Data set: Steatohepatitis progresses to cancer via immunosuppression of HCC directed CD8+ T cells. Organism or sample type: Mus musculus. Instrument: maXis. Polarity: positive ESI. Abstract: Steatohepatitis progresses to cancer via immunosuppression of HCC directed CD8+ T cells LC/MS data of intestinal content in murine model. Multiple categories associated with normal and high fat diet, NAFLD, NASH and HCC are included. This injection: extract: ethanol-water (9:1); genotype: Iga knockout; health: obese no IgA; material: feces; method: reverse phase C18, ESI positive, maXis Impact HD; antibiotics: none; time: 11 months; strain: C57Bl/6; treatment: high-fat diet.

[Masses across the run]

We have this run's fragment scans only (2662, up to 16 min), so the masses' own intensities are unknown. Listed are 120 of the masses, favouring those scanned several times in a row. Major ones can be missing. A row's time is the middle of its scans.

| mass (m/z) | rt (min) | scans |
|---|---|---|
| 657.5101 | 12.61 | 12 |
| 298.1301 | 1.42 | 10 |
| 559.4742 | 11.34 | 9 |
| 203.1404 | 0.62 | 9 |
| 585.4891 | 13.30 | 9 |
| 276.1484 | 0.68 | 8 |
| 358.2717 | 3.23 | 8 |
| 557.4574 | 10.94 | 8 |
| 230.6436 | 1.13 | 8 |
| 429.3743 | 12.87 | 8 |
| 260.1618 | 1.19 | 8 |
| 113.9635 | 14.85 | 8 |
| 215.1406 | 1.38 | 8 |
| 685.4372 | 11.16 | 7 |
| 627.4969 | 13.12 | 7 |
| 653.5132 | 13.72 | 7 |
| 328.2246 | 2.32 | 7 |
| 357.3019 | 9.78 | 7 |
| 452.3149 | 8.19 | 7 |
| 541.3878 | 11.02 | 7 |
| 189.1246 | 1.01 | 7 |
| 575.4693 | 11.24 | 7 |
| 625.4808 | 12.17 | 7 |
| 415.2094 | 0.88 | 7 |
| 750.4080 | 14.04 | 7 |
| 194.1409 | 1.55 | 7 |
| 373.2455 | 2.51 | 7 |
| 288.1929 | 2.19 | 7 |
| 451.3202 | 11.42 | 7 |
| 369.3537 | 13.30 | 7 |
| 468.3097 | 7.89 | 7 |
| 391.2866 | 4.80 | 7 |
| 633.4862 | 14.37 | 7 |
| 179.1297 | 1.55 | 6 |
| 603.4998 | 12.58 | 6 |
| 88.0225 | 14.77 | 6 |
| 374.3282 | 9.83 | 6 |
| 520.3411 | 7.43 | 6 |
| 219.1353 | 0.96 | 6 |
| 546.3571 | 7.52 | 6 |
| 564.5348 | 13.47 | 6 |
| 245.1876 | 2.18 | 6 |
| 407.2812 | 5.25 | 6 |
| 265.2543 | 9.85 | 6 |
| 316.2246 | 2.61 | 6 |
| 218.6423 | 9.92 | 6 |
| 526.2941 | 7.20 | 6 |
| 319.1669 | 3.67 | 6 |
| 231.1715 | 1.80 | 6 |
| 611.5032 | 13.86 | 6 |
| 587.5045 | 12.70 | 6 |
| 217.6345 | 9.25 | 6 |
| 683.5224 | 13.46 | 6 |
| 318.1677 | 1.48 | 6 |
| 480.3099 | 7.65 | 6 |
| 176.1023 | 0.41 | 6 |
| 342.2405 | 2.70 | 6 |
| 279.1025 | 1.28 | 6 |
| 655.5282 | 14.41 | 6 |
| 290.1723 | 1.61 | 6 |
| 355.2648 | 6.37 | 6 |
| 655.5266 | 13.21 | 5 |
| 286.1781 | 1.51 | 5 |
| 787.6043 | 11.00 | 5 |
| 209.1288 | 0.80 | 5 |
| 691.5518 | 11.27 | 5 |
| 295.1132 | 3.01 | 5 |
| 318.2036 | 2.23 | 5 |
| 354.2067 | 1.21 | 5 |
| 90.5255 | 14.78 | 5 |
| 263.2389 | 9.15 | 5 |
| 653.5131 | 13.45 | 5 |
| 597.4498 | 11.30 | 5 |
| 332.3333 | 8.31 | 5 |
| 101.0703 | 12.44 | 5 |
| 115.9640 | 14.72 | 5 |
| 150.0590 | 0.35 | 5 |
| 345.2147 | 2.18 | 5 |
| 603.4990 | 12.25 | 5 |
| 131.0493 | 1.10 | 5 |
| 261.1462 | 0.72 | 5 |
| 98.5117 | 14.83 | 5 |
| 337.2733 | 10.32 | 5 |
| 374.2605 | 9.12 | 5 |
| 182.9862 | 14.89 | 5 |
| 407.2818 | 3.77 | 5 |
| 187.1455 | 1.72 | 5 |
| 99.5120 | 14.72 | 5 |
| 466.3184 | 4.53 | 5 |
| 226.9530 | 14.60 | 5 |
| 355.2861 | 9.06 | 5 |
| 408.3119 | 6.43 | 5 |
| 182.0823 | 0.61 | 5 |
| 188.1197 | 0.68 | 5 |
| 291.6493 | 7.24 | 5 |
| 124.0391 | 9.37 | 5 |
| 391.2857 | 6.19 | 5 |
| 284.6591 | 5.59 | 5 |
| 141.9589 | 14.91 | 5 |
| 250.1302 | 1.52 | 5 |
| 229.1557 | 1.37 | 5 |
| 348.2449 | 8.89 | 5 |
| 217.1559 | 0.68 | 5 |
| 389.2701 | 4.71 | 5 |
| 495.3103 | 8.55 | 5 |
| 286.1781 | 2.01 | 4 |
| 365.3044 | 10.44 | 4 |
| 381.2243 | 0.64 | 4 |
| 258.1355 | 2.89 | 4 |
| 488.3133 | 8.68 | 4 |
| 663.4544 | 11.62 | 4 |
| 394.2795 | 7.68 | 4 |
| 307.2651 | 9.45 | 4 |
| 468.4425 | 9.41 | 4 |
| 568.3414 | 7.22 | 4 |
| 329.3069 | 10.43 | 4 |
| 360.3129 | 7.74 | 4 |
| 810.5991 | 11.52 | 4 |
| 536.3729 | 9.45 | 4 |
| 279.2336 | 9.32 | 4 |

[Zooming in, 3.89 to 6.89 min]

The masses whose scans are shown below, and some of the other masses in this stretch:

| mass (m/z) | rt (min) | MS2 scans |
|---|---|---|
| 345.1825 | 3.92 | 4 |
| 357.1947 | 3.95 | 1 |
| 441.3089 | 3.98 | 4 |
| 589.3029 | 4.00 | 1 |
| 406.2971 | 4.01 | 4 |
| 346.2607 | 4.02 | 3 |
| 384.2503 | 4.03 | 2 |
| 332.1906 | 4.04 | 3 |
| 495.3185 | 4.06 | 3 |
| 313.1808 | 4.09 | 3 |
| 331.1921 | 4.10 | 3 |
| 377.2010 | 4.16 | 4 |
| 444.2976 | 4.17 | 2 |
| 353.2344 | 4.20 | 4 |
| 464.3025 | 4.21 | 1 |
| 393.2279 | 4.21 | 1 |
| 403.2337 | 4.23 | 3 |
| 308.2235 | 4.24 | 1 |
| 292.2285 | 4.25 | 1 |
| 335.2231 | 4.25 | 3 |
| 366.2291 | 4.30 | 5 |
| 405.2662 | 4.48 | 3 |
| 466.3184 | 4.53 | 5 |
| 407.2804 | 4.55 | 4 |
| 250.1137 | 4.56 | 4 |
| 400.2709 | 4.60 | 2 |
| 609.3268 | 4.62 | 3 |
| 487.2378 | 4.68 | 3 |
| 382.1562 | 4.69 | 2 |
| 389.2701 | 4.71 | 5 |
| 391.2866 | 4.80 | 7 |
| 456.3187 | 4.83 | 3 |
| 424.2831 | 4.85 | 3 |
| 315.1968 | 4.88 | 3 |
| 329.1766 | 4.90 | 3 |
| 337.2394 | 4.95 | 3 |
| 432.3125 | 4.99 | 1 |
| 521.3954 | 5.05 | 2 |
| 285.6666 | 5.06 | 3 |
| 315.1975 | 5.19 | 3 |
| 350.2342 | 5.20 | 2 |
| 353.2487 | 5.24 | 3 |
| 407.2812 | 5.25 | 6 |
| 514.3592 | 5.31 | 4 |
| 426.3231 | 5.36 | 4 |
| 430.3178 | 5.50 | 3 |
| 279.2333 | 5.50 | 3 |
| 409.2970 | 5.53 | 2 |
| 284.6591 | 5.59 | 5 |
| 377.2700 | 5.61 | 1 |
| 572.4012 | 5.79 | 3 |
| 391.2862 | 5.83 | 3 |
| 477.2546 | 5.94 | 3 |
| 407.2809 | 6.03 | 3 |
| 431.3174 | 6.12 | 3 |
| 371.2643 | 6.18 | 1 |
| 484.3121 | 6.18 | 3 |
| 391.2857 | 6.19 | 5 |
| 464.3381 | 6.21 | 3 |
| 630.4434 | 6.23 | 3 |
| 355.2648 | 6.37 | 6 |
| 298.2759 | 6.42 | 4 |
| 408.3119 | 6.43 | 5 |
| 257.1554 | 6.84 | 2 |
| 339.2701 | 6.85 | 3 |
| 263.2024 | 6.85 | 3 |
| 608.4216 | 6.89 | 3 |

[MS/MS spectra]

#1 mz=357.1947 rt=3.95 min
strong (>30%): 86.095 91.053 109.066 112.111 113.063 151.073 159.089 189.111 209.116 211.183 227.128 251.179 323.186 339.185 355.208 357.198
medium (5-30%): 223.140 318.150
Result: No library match. No formula scored well. Neutral losses: H2O to 339.185. Low-mass fragments fit 109.066 C7H9O+.

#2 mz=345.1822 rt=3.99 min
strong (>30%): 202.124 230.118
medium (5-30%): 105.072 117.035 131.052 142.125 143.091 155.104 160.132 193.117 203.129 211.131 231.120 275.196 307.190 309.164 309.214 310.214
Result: Ion C19H25N2O4+, likely [M+H]+ of C19H24N2O4; structure open.

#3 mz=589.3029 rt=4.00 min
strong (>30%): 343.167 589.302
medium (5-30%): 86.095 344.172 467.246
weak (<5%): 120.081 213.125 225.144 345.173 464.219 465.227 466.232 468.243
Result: Tentatively C=CC1=C(C)C(CC2=NC(=Cc3[nH]c(CC4NC(=O)C(C)=C4CC)c(C)c3CCC(=O)O)C(CCC(=O)O)=C2C)NC1=O (C33H40N4O6, [M+H]+). Class: Tetrapyrroles and derivatives. This scan alone may not settle the call.
Peak assignments:
  120.081: C8H10N+
  225.144: C8H21N2O5+
  343.167: C19H23N2O4+
  466.232: C26H32N3O5+
  589.302: C33H41N4O6+ precursor
Candidates for C33H40N4O6 [M+H]+, with the chance of each:
  53% C=CC1=C(C)C(CC2=NC(=Cc3[nH]c(CC4NC(=O)C(C)=C4CC)c(C)c3CCC(=O)O)C(CCC(=O)O)=C2C)NC1=O
  47% other

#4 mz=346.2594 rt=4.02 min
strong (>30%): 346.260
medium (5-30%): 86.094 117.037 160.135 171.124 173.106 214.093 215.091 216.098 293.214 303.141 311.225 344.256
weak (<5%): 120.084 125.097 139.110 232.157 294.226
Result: Tentative composition C18H36NO5+. This scan alone may not settle the call.

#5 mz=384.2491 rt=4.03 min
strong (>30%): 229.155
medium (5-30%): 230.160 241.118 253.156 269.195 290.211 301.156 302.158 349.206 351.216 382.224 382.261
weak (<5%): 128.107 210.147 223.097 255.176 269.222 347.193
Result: Ion C19H34N3O5+, likely [M+H]+ of C19H33N3O5; structure open. This scan alone may not settle the call.
Peak assignments:
  128.107: C7H14NO+
  229.155: C11H21N2O3+
  241.118: C11H17N2O4+
  253.156: C13H21N2O3+
  269.222: C15H29N2O2+
  290.211: C18H28NO2+

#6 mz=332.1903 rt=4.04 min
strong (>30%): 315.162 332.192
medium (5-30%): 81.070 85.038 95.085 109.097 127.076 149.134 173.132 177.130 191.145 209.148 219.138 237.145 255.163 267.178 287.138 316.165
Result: Tentative composition C16H30NO4S+. This scan alone may not settle the call.

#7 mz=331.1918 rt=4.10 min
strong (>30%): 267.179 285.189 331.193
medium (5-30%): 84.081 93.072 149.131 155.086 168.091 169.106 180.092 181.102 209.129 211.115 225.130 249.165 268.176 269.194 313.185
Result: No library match. No formula scored well. Low-mass fragments fit 155.086 C12H11+, 84.081 C5H10N+.

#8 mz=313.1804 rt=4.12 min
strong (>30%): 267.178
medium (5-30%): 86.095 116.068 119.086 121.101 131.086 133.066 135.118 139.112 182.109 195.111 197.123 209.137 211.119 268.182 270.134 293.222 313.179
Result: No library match. No formula scored well. Low-mass fragments fit 135.118 C10H15+, 131.086 C10H11+, 121.101 C9H13+, 119.086 C9H11+.

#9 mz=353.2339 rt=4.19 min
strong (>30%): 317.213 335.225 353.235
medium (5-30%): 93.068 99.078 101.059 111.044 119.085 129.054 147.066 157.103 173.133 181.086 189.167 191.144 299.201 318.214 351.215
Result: Ion C20H33O5+, likely [M+H]+ of C20H32O5; structure open.
Peak assignments:
  101.059: C5H9O2+
  111.044: C6H7O2+
  119.085: C9H11+
  129.054: C6H9O3+
  147.066: C6H11O4+
  173.133: C13H17+
  181.086: C10H13O3+
  191.144: C13H19O+
  299.201: C20H27O2+
  317.213: C20H29O3+
  353.235: C20H33O5+ precursor
Candidates, with the chance of each:
  17% PGI2, CCCCCC(O)C=CC1C(O)CC2OC(=CCCCC(=O)O)CC21 as [M+H]+
  10% 6-keto-PGF1a, CCCCCC(O)C=CC1C(O)CC(O)C1CC(=O)CCCCC(=O)O as [M+H-H2O]+
  73% other

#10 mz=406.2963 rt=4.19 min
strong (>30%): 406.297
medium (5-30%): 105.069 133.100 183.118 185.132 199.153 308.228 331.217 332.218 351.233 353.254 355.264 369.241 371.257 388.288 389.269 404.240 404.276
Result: Ion formula C24H40NO4+; adduct and structure open.

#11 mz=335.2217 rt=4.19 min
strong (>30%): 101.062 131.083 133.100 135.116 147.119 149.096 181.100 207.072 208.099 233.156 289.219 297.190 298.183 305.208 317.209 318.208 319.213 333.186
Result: Tentative composition C20H31O4+. This scan alone may not settle the call.

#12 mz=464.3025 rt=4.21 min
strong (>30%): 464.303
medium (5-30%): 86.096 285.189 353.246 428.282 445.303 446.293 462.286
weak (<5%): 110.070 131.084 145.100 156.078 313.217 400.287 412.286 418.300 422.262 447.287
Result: Ion formula C26H42NO6+; adduct and structure open.

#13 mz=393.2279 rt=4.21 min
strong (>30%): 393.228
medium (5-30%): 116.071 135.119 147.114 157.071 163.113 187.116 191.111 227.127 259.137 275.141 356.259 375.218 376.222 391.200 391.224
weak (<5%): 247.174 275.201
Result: Tentative composition C20H34NaO6+. This scan alone may not settle the call.

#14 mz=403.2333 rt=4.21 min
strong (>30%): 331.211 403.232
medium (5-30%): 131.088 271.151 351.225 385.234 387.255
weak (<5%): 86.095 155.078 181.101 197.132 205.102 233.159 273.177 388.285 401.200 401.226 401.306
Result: [M+H]+ of C24H34O3S; a weak lead is Spiroxasone, CC(=O)SC1CC2=CC(=O)CCC2(C)C2CCC3(C)C(CCC34CCCO4)C12 or something close to it. This scan alone may not settle the call.
Peak assignments:
  131.088: C7H15S+
  181.101: C14H13+
  197.132: C15H17+
  205.102: C16H13+
  271.151: C18H23S+
  331.211: C21H31OS+
  403.232: C24H35O3S+ precursor
Candidates for C24H34O3S [M+H]+, with the chance of each:
  33% Spiroxasone, CC(=O)SC1CC2=CC(=O)CCC2(C)C2CCC3(C)C(CCC34CCCO4)C12
  8% CCC(=O)SC1CC2=CC(=O)CCC2(C)C2CCC3(C)C(C(C)=O)CCC3C12
  7% CC(=O)SC1CC2=CC(=O)CCC2(C)C2C(O)CC3(C)C(=C(C)C)CCC3C12
  6% CC(=O)C12SC(C)(C)OC1CC1C3CCC4=CC(=O)CCC4(C)C3CCC12C
  46% other

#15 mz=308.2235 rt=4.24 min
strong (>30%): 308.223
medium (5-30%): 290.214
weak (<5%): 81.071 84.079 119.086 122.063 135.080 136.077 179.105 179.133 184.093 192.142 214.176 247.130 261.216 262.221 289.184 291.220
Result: Ion C18H30NO3+, likely [M+H]+ of C18H29NO3; structure open.

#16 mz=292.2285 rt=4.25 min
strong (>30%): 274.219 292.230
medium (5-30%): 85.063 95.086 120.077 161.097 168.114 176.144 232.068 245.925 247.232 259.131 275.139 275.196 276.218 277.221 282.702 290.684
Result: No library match. No formula scored well. Neutral losses: H2O to 274.219. Low-mass fragments fit 95.086 C7H11+.

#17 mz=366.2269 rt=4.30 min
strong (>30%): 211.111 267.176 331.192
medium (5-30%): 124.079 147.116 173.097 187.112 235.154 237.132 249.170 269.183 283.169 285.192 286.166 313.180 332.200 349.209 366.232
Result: Tentative composition C20H32NO5+. This scan alone may not settle the call.
Peak assignments:
  173.097: C12H13O+
  187.112: C13H15O+
  235.154: C11H23O5+
  249.170: C12H25O5+
  267.176: C19H23O+
  283.169: C19H23O2+
  286.166: C14H24NO5+
  313.180: C20H25O3+
  331.192: C20H27O4+
  332.200: C20H28O4+•
  366.232: C20H32NO5+ precursor

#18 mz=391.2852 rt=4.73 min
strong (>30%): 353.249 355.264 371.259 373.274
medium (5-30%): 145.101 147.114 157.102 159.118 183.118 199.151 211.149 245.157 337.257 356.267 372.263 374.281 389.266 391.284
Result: Level 3: related to the [M+H-2H2O]+ ion of 3alpha,6beta,7beta,12alpha-Tetrahydroxy-5beta-cholan-24-oic Acid, CC(CCC(=O)O)C1CCC2C3C(O)C(O)C4CC(O)CCC4(C)C3CC(O)C12C, with +H2 (+2.0157 Da). 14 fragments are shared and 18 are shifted. That gives C24H39O4+. The scaffold is a hypothesis.
Peak assignments:
  145.101: C11H13+
  157.102: C12H13+
  159.118: C12H15+
  183.118: C14H15+
  211.149: C16H19+
  355.264: C24H35O2+
  373.274: C24H37O3+
  391.284: C24H39O4+ precursor

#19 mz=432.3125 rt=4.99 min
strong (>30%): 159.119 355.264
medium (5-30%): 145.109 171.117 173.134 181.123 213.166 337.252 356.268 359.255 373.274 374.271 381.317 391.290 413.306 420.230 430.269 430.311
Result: Ion formula C26H42NO4+; adduct and structure open.
Peak assignments:
  171.117: C13H15+
  173.134: C13H17+
  181.123: C11H17O2+
  337.252: C24H33O+
  355.264: C24H35O2+
  373.274: C24H37O3+
  374.271: C23H36NO3+

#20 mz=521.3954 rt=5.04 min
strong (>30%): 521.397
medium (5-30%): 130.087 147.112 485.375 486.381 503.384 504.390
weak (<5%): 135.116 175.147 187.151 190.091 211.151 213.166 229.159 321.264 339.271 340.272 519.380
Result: Formula C30H52N2O5, ion [M+H]+. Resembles Lys-DCA (C(C)(CCC(=O)NC(CCCCN)C(=O)O)C1CCC2C3CCC4CC(O)CCC4(C)C3CC(O)C12C) but not peak for peak; possibly an isomer. Alternative with the same formula: Lys-CDCA (CC(CCC(=O)NC(CCCCN)C(=O)O)C1CCC2C3C(O)CC4CC(O)CCC4(C)C3CCC12C).
Peak assignments:
  130.087: C6H12NO2+
  135.116: C10H15+
  147.112: C6H15N2O2+
  175.147: C13H19+
  229.159: C16H21O+
  321.264: C17H37O5+
  485.375: C30H49N2O3+
  486.381: C30H50N2O3+•
  503.384: C30H51N2O4+
  521.397: C30H53N2O5+ precursor

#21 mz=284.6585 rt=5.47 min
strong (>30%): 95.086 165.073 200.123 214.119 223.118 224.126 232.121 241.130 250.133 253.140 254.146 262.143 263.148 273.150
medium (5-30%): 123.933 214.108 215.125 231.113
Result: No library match. No formula scored well.

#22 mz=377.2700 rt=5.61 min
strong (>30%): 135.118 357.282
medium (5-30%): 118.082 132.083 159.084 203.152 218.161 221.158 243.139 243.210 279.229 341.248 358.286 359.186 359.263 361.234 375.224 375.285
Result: Tentative composition C23H37O4+. Much of the strong signal is not assigned to this ion.

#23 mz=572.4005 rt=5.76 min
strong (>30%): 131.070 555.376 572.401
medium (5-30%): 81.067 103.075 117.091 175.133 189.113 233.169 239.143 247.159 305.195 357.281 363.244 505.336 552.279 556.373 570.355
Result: Ion C27H58NO11+, likely [M+NH4]+ of C27H54O11; structure open.
Peak assignments:
  103.075: C5H11O2+
  117.091: C6H13O2+
  131.070: C6H11O3+
  175.133: C9H19O3+
  189.113: C9H17O4+
  239.143: C17H19O+
  305.195: C15H29O6+
  505.336: C26H49O9+
  555.376: C27H55O11+
  556.373: C26H54NO11+
  572.401: C27H58NO11+ precursor

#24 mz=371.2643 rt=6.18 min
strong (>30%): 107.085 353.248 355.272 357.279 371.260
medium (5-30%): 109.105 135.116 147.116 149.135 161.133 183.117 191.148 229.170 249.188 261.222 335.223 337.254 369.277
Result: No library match. No formula scored well. Low-mass fragments fit 161.133 C12H17+, 135.116 C10H15+, 107.085 C8H11+.

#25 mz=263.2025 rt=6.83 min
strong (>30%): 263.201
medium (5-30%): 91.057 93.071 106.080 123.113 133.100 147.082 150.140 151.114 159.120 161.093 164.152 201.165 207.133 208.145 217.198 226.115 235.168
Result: Tentative composition C17H27O2+.

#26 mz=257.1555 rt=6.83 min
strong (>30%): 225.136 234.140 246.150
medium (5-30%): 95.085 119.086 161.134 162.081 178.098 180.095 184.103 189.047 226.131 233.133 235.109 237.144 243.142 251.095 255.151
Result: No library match. No formula scored well. Low-mass fragments fit 119.086 C9H11+, 95.085 C7H11+.

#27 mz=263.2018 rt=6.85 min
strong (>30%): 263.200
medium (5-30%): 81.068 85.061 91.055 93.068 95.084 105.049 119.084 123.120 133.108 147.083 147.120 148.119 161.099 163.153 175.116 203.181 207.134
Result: Ion formula C17H27O2+; adduct and structure open.

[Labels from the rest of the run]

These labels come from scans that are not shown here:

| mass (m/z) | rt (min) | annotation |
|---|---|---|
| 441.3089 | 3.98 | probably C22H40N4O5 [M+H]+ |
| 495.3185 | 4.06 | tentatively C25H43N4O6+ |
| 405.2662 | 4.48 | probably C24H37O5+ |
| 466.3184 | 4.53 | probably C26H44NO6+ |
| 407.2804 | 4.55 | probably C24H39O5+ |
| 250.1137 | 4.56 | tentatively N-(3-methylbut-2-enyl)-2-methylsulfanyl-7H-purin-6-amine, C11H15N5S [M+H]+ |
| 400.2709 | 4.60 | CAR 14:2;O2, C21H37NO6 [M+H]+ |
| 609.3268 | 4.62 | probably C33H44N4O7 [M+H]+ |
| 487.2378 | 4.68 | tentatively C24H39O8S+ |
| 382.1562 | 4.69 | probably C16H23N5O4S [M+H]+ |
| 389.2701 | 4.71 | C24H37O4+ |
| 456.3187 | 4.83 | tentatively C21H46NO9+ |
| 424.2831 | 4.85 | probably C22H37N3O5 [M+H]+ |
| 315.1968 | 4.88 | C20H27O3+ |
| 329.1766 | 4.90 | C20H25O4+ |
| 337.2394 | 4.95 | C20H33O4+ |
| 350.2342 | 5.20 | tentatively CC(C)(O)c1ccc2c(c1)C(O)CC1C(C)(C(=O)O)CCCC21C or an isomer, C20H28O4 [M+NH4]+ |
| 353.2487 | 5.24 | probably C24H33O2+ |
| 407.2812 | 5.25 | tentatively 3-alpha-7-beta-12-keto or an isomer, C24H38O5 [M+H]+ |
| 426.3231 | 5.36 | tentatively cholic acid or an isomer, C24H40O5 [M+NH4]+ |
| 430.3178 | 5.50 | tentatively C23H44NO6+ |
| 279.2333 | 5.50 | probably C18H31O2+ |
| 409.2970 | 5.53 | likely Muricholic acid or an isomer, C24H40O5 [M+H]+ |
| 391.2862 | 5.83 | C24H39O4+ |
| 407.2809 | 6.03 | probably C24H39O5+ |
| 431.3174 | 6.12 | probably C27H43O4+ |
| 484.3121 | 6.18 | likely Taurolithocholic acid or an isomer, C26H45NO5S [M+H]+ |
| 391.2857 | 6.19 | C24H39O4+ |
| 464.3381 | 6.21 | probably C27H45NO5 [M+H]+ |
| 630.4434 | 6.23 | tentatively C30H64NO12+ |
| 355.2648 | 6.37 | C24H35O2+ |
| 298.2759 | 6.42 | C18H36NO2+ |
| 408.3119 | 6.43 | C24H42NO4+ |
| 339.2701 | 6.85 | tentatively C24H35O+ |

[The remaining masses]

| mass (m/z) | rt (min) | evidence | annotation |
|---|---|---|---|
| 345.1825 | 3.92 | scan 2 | probably C19H24N2O4 [M+H]+ |
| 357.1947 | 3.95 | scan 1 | unassigned |
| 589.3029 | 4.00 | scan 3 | tentatively C=CC1=C(C)C(CC2=NC(=Cc3[nH]c(CC4NC(=O)C(C)=C4CC)c(C)c3CCC(=O)O)C(CCC(=O)O)=C2C)NC1=O, C33H40N4O6 [M+H]+ |
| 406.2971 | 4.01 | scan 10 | probably C24H40NO4+ |
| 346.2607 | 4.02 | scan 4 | tentatively C18H36NO5+ |
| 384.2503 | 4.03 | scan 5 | probably C19H33N3O5 [M+H]+ |
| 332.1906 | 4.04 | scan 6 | tentatively C16H30NO4S+ |
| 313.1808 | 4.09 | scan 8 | unassigned |
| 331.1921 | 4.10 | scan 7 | unassigned |
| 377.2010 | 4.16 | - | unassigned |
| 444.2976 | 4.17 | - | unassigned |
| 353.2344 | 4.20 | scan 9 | probably C20H32O5 [M+H]+ |
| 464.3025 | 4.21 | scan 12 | probably C26H42NO6+ |
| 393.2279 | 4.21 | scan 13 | tentatively C20H34NaO6+ |
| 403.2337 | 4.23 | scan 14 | tentatively Spiroxasone or an isomer, C24H34O3S [M+H]+ |
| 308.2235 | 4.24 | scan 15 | probably C18H29NO3 [M+H]+ |
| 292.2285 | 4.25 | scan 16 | unassigned |
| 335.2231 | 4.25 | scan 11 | tentatively C20H31O4+ |
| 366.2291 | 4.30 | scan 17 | tentatively C20H32NO5+ |
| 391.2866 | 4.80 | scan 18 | C24H39O4+ |
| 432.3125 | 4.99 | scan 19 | C26H42NO4+ |
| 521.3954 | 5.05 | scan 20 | tentatively Lys-DCA or an isomer, C30H52N2O5 [M+H]+ |
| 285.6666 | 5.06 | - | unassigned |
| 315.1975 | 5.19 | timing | probably [M+H-H2O]+ of the molecule that gives 350.2342 (C20H28O4) |
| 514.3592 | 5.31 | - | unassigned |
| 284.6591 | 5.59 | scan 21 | unassigned |
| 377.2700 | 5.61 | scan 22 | tentatively C23H37O4+ (the spectrum may be mixed) |
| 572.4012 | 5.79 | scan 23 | probably C27H54O11 [M+NH4]+ |
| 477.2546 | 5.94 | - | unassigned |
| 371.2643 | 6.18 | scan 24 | unassigned |
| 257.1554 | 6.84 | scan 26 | unassigned |
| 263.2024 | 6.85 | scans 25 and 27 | tentatively C17H27O2+ |
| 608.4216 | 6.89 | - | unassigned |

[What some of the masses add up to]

- At 5.20 min, 2 masses probably come from one molecule, tentatively CC(C)(O)c1ccc2c(c1)C(O)CC1C(C)(C(=O)O)CCCC21C or an isomer (C20H28O4): 350.2342 [M+NH4]+ and 315.1975 [M+H-H2O]+.